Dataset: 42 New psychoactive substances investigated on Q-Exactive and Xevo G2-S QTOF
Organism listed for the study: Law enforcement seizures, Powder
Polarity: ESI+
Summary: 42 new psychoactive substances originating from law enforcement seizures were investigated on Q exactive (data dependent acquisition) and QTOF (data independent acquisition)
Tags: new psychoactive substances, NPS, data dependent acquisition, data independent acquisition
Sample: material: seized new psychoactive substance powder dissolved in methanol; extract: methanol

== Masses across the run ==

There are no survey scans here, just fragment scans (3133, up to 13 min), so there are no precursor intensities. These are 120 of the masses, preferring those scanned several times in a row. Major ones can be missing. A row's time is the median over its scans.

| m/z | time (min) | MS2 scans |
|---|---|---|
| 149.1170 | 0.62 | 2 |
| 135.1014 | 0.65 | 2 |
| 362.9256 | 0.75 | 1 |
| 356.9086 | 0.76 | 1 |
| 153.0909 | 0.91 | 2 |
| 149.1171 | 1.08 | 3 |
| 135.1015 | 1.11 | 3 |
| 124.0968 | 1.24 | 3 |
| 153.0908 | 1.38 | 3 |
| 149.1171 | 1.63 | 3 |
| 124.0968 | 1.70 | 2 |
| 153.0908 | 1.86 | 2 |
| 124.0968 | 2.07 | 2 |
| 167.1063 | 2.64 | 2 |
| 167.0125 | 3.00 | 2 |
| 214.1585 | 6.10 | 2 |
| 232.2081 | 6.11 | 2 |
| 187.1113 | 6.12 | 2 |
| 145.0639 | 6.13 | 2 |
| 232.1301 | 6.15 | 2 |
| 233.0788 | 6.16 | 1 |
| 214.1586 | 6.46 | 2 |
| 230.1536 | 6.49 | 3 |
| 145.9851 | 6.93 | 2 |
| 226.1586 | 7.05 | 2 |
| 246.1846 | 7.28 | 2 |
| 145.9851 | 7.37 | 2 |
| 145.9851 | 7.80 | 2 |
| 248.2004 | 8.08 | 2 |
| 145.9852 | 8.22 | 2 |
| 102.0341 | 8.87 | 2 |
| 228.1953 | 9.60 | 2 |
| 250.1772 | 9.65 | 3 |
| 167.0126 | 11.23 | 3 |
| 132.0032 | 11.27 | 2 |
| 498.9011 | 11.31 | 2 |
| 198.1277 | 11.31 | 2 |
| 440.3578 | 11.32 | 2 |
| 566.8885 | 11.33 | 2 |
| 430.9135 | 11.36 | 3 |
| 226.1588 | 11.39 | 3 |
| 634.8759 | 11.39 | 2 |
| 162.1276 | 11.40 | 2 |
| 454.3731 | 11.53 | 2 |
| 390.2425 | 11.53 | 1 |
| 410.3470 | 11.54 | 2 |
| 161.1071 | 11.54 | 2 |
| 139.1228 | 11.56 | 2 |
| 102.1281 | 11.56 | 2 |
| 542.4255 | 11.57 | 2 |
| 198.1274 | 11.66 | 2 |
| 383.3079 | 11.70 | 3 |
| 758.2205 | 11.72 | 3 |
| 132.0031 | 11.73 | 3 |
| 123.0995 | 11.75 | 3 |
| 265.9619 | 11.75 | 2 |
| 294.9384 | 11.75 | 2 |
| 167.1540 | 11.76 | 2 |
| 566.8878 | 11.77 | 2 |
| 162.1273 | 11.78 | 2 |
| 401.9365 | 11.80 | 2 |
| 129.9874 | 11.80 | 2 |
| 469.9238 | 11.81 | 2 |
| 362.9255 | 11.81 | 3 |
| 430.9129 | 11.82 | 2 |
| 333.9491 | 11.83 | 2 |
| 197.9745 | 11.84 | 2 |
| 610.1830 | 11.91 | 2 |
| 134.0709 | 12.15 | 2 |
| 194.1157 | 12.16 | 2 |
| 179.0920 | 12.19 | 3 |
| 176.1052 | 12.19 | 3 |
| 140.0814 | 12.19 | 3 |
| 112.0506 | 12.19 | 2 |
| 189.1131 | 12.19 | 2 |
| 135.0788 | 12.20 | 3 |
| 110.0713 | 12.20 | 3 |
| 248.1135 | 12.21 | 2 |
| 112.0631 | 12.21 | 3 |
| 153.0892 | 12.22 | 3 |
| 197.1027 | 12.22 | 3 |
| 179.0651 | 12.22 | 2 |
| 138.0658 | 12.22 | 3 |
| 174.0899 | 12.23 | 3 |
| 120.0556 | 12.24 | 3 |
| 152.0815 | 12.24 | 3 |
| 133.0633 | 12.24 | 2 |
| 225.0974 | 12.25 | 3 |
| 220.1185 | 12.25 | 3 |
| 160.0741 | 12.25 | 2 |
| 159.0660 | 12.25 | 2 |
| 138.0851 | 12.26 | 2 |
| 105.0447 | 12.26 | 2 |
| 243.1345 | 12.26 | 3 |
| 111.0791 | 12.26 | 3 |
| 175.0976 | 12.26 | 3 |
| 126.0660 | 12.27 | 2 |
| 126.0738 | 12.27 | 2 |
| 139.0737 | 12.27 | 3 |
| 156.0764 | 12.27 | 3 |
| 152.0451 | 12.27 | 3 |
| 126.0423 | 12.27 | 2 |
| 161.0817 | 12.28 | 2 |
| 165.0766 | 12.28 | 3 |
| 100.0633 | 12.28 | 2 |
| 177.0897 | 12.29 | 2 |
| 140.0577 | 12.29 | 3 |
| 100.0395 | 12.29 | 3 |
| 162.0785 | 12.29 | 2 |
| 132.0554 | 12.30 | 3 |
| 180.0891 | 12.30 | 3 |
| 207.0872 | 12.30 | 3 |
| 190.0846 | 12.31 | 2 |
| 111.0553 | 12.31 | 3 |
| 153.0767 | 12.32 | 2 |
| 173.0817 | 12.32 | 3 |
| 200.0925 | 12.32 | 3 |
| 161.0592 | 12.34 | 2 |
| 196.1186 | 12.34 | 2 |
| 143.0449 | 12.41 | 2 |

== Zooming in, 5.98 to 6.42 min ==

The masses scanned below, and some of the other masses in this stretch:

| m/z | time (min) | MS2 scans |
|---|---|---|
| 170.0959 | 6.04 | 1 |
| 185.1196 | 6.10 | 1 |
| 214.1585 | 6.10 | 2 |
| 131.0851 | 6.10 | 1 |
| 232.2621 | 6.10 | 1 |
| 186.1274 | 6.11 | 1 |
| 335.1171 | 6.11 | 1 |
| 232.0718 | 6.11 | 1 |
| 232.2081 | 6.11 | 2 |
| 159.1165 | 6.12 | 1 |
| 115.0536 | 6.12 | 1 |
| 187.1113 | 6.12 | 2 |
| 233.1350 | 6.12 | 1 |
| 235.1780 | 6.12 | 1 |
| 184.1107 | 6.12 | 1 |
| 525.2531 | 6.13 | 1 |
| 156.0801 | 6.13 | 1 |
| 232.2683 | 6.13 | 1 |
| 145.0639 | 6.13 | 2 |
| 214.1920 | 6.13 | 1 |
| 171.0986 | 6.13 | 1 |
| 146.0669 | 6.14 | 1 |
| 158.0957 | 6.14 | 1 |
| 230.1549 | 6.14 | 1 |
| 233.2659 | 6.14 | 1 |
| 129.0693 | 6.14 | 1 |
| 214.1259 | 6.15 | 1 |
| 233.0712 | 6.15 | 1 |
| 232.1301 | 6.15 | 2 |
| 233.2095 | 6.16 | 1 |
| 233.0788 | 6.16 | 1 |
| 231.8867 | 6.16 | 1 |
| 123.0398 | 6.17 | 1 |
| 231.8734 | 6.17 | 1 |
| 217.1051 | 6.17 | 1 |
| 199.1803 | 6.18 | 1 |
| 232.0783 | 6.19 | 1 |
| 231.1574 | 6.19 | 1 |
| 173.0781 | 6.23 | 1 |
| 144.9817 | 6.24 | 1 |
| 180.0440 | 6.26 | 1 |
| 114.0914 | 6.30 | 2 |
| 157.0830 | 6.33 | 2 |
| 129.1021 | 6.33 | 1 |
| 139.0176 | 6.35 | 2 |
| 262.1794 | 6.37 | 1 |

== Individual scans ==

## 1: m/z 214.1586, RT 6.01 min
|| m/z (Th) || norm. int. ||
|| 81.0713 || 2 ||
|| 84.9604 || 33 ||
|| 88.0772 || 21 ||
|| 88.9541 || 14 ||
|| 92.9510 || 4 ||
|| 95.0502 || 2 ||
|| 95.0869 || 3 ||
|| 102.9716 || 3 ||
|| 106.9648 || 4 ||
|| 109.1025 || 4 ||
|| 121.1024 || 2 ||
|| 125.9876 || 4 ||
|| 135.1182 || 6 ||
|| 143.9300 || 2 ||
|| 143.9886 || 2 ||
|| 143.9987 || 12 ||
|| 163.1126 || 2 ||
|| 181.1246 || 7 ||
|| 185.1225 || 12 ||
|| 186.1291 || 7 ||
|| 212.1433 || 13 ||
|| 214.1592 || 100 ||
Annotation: Best ion formula, uncertain: C15H20N+. A better scan would help confirm this.

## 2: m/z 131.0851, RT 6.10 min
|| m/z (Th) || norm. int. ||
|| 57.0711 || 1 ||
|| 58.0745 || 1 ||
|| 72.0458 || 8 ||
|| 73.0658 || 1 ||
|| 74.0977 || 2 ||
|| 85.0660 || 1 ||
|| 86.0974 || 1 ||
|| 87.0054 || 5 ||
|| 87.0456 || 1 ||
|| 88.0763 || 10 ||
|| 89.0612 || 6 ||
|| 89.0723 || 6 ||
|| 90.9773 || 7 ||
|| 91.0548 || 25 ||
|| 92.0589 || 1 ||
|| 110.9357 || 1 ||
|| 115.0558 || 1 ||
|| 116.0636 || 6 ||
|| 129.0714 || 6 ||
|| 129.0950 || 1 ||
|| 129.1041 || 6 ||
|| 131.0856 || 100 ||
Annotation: Low-mass fragments fit 129.0714 C10H9+, 91.0548 C7H7+, 57.0711 C4H9+. Often a marker: 91.0548 (benzyl or tropylium); isomers are possible.

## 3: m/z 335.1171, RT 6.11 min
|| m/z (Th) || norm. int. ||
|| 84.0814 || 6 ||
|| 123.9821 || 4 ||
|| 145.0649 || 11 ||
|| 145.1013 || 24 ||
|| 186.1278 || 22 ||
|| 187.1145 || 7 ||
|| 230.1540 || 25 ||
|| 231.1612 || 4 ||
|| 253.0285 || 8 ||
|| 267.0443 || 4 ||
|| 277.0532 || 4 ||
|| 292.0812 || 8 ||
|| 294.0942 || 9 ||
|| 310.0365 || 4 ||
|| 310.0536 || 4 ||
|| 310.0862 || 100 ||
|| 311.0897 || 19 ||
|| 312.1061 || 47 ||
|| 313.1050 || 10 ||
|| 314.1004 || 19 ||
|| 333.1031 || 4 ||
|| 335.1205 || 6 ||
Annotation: Likely metal adduct ion.

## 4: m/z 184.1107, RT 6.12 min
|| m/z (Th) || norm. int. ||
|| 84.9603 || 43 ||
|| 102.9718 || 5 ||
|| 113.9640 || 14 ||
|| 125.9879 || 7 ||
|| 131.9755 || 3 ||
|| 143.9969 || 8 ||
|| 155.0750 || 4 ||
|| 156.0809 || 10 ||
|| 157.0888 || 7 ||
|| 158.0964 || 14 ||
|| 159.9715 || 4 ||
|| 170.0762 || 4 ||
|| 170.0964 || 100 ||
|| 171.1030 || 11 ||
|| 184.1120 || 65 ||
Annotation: C13H14N+; most likely C13H13N as [M+H]+. No structure assigned.
Peaks: 156.0809: C11H10N+ (loss of C2H4); 158.0964: C11H12N+ (loss of C2H2); 170.0964: C12H12N+ (loss of CH2); 184.1120: C13H14N+ (precursor)

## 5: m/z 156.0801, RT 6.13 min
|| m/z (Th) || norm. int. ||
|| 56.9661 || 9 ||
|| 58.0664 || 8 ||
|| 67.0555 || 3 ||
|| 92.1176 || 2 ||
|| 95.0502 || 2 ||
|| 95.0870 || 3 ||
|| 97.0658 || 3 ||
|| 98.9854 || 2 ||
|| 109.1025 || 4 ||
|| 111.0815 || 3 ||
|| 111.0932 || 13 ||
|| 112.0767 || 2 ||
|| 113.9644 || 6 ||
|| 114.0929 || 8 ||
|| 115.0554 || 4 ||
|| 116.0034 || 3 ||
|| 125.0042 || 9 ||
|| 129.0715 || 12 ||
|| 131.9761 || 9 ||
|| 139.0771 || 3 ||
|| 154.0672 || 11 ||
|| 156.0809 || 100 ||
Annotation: Best ion formula, uncertain: C11H10N+. Possibly formed in the source.

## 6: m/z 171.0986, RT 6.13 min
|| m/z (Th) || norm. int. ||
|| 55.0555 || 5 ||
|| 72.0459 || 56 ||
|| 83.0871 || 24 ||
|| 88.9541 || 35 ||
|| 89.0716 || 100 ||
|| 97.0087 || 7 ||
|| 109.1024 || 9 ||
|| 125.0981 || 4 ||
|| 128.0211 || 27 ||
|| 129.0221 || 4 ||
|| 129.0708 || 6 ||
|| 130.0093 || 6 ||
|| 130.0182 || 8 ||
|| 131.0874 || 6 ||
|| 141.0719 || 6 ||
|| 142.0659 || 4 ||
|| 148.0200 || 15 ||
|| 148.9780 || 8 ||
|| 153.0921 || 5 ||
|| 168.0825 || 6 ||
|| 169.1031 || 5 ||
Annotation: Low-mass fragments fit 83.0871 C6H11+.

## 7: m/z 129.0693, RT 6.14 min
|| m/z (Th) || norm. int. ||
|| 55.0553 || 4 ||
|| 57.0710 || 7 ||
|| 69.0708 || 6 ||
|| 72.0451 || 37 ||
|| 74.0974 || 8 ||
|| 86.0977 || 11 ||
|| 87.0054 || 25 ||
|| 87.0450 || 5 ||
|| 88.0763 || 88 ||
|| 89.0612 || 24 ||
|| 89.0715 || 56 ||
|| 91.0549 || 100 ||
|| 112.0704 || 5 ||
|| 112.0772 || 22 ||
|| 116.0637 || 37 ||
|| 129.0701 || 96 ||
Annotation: Low-mass fragments fit 91.0549 C7H7+. Often a marker: 91.0549 (benzyl or tropylium); isomers are possible.

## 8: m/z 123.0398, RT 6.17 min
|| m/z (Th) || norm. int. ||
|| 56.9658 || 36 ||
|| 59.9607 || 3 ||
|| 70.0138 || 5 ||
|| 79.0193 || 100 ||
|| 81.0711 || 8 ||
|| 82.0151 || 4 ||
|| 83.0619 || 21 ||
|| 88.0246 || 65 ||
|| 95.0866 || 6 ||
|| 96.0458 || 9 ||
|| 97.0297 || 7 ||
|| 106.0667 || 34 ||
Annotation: No annotation.

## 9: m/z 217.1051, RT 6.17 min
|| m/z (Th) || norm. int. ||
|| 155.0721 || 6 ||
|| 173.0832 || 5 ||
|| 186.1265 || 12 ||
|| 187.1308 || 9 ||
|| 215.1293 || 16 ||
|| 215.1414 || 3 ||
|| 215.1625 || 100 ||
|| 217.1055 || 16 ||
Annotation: Best ion formula, uncertain: C10H17O5+. A better scan would help confirm this. Some main peaks are unassigned, so the spectrum may be mixed.

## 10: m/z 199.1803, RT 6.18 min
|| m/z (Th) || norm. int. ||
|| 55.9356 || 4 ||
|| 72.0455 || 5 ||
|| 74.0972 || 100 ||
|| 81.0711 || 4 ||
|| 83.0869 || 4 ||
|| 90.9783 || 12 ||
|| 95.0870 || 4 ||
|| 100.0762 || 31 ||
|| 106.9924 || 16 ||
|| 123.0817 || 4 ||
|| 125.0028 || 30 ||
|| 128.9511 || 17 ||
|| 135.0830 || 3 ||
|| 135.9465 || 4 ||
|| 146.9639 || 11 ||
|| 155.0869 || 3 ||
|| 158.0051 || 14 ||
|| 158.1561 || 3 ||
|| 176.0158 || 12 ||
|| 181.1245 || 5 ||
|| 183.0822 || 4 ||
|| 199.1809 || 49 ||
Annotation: C11H23N2O+; most likely C11H22N2O as [M+H]+. No structure assigned.
Structure candidates for C11H22N2O [M+H]+, most likely first: 3-cyclohexyl-1,1-diethylurea, CCN(CC)C(=O)NC1CCCCC1 (0.45); none of these (0.55)
Peaks: 72.0455: C3H6NO+; 74.0972: C4H12N+; 83.0869: C6H11+; 100.0762: C5H10NO+ (loss of C6H13N); 199.1809: C11H23N2O+ (precursor)

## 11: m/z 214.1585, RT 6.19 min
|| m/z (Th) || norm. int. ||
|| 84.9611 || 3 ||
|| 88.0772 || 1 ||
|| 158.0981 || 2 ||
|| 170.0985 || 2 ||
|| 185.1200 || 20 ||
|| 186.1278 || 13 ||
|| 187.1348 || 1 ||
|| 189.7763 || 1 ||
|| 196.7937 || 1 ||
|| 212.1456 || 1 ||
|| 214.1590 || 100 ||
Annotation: Composition C15H20N+; not identified further.
Peaks: 158.0981: C11H12N+ (loss of C4H8); 170.0985: C12H12N+ (loss of C3H8); 186.1278: C13H16N+ (loss of C2H4); 214.1590: C15H20N+ (precursor)

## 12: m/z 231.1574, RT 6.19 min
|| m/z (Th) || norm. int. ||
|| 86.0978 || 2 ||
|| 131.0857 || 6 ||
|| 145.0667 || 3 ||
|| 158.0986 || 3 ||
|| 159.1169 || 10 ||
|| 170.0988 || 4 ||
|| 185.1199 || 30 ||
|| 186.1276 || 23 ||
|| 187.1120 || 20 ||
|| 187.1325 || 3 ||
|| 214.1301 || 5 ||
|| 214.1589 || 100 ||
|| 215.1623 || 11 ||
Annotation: Best ion formula, uncertain: C15H20NO+. The selected precursor is its M+1 isotope peak.

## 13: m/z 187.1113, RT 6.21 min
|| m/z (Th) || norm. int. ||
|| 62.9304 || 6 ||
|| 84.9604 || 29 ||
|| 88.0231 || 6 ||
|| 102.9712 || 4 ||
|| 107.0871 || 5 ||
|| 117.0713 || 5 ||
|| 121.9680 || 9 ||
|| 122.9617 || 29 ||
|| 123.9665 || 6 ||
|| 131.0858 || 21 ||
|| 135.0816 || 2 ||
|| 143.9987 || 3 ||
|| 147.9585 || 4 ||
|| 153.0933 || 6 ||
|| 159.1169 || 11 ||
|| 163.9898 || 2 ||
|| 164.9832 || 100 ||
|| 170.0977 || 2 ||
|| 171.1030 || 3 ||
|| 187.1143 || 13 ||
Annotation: Composition C13H15O+; not identified further. A better scan would help confirm this. Some main peaks are unassigned, so the spectrum may be mixed.

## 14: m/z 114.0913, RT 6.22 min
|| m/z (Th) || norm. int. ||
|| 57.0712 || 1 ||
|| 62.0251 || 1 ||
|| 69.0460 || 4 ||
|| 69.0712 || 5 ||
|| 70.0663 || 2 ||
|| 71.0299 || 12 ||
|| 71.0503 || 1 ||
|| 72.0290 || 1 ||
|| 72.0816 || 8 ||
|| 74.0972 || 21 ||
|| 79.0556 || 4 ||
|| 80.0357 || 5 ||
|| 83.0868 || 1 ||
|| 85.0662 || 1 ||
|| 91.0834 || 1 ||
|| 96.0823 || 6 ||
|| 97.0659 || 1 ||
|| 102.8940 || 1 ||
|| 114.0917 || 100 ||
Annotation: C6H12NO+; most likely C6H11NO as [M+H]+. No structure assigned.
Structure candidates for C6H11NO [M+H]+, most likely first: Caprolactam, OC1=NCCCCC1 (0.39); azepan-4-one, O=C1CCCNCC1 (0.03); 2-Acetylpyrrolidine, CC(=O)C1CCCN1 (0.03); none of these (0.55)
Peaks: 69.0712: C5H9+ (loss of CH3NO); 70.0663: C4H8N+ (loss of C2H4O); 72.0816: C4H10N+ (loss of C2H2O); 79.0556: C6H7+ (loss of H2O + NH3); 85.0662: C5H9O+ (loss of CH3N); 96.0823: C6H10N+ (loss of H2O); 97.0659: C6H9O+ (loss of NH3); 114.0917: C6H12NO+ (precursor)

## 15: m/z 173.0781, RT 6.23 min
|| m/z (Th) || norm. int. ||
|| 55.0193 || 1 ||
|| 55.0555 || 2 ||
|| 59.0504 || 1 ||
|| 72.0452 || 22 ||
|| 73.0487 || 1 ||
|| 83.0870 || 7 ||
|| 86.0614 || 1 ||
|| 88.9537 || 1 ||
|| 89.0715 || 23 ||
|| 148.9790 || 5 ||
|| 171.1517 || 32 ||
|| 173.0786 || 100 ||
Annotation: No annotation.

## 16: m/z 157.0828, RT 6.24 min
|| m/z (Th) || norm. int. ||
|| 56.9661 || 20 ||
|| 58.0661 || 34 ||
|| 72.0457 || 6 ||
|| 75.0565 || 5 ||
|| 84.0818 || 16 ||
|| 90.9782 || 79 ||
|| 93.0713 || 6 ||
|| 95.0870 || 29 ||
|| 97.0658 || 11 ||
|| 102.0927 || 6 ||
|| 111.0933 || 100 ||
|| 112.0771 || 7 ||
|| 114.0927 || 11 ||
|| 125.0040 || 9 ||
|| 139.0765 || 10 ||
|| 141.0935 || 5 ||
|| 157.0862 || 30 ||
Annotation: Low-mass fragments fit 111.0933 C6H11N2+, 95.0870 C7H11+.

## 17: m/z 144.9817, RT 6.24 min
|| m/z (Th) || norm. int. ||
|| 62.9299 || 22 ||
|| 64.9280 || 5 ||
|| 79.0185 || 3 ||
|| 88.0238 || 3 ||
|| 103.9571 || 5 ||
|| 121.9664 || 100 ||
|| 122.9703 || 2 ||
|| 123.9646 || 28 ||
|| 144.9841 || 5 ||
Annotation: Likely inorganic or metal-containing ion.

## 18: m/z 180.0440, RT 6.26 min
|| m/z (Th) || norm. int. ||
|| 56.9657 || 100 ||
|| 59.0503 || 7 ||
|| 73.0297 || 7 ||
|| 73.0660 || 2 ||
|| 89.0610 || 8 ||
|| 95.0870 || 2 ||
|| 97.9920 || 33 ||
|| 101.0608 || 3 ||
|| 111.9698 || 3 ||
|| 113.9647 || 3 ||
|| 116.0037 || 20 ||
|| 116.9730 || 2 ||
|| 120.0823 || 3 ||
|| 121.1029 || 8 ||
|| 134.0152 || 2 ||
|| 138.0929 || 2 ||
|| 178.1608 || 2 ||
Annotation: Likely calcium adduct ion: CaC6H10N3O+.

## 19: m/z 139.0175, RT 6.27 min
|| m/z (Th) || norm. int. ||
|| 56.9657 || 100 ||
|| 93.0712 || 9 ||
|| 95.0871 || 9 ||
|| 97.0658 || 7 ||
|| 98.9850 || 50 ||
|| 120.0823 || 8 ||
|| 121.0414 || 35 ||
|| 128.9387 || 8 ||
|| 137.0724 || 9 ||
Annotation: Likely calcium adduct ion: CaC4H7N2O+. A better scan would help confirm this.

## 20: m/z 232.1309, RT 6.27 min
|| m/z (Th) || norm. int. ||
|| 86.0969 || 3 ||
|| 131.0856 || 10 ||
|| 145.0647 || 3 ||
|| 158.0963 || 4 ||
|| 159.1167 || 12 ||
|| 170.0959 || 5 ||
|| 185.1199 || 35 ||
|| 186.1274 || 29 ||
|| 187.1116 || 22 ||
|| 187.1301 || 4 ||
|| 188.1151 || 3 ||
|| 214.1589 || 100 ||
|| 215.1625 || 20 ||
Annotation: Precursor loses CH3NO to 187.1116, CH2O2 to 186.1274.

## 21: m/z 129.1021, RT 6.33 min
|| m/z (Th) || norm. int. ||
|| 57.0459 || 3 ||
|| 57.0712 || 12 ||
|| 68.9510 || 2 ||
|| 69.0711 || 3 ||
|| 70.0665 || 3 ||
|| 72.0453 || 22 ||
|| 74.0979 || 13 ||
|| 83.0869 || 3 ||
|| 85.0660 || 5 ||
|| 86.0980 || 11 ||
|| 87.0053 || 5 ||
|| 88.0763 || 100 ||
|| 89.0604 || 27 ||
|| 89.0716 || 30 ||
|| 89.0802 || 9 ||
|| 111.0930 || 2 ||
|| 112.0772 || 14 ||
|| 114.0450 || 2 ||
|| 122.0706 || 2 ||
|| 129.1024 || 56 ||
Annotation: Composition C6H13N2O+; not identified further.
Peaks: 57.0712: C4H9+ (loss of C2H4N2O); 72.0453: C3H6NO+ (loss of C3H7N); 74.0979: C4H12N+ (loss of C2HNO); 85.0660: C5H9O+ (loss of CH4N2); 86.0980: C5H12N+ (loss of HNCO); 88.0763: C4H10NO+ (loss of C2H3N); 89.0716: C3H9N2O+ (loss of C3H4); 112.0772: C6H10NO+ (loss of NH3); 129.1024: C6H13N2O+ (precursor)

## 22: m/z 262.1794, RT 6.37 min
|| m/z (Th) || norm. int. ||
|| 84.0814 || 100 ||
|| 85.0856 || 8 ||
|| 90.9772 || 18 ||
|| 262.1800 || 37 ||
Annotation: C16H24NO2+; most likely C16H23NO2 as [M+H]+. No structure assigned.
Peaks: 84.0814: C5H10N+; 262.1800: C16H24NO2+ (precursor)

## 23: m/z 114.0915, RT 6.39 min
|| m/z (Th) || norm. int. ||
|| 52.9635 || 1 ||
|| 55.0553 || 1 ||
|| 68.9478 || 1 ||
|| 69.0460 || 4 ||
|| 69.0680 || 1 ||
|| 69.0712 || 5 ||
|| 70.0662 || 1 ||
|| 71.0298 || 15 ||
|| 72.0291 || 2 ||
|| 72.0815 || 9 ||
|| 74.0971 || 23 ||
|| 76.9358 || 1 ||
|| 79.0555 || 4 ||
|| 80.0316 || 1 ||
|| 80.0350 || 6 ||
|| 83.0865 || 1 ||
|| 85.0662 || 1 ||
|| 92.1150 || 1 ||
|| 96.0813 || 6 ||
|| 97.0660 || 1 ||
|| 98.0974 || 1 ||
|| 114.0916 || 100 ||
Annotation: C6H12NO+; most likely C6H11NO as [M+H]+. No structure assigned.
Structure candidates for C6H11NO [M+H]+, most likely first: Caprolactam, OC1=NCCCCC1 (0.38); azepan-4-one, O=C1CCCNCC1 (0.03); 2-Acetylpyrrolidine, CC(=O)C1CCCN1 (0.03); none of these (0.56)
Peaks: 55.0553: C4H7+ (loss of C2H5NO); 69.0712: C5H9+ (loss of CH3NO); 70.0662: C4H8N+ (loss of C2H4O); 72.0815: C4H10N+ (loss of C2H2O); 79.0555: C6H7+ (loss of H2O + NH3); 96.0813: C6H10N+ (loss of H2O); 97.0660: C6H9O+ (loss of NH3); 114.0916: C6H12NO+ (precursor)

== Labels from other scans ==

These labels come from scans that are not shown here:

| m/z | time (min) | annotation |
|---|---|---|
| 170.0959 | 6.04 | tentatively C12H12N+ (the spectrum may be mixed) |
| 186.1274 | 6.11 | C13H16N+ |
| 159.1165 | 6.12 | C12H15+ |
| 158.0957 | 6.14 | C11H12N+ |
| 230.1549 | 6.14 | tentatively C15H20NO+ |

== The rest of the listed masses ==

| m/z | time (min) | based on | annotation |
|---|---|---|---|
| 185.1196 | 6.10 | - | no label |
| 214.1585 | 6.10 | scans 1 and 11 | tentatively C15H20N+ |
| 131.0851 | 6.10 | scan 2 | no label |
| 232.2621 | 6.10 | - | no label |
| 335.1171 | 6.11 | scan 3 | probably a metal adduct ion |
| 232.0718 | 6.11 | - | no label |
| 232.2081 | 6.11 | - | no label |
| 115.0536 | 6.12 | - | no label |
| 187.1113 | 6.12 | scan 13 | probably C13H15O+ (the spectrum may be mixed) |
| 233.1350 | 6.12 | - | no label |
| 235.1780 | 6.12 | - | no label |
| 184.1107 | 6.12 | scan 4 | probably C13H13N [M+H]+ |
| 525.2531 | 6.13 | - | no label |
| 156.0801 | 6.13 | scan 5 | tentatively C11H10N+ |
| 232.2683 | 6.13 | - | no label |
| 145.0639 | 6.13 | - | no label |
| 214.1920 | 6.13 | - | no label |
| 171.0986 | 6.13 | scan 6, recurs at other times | no label (perhaps background, or a peak's tail) |
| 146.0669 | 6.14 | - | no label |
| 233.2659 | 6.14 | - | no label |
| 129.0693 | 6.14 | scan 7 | no label |
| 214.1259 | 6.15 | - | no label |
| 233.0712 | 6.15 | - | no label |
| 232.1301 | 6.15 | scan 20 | no label |
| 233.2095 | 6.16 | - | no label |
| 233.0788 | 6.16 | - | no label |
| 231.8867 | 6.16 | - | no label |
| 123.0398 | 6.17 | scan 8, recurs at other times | no label (perhaps background, or a peak's tail) |
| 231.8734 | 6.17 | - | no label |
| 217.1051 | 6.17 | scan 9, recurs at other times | tentatively C10H17O5+ (the spectrum may be mixed) (perhaps background, or a peak's tail) |
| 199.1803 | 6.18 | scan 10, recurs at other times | probably C11H22N2O [M+H]+ (perhaps background, or a peak's tail) |
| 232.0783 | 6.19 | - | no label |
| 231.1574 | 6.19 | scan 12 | perhaps an isotope peak of C15H20NO+ |
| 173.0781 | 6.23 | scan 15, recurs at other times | no label (perhaps background, or a peak's tail) |
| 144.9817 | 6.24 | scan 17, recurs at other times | probably an inorganic or metal-containing ion (perhaps background, or a peak's tail) |
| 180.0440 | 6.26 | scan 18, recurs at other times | probably a calcium adduct ion (perhaps background, or a peak's tail) |
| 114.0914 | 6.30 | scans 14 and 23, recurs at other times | probably C6H11NO [M+H]+ (perhaps background, or a peak's tail) |
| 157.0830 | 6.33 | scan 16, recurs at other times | no label (perhaps background, or a peak's tail) |
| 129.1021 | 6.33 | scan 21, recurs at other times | C6H13N2O+ (perhaps background, or a peak's tail) |
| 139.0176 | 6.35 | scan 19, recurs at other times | probably a calcium adduct ion (perhaps background, or a peak's tail) |
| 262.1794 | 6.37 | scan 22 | probably C16H23NO2 [M+H]+ |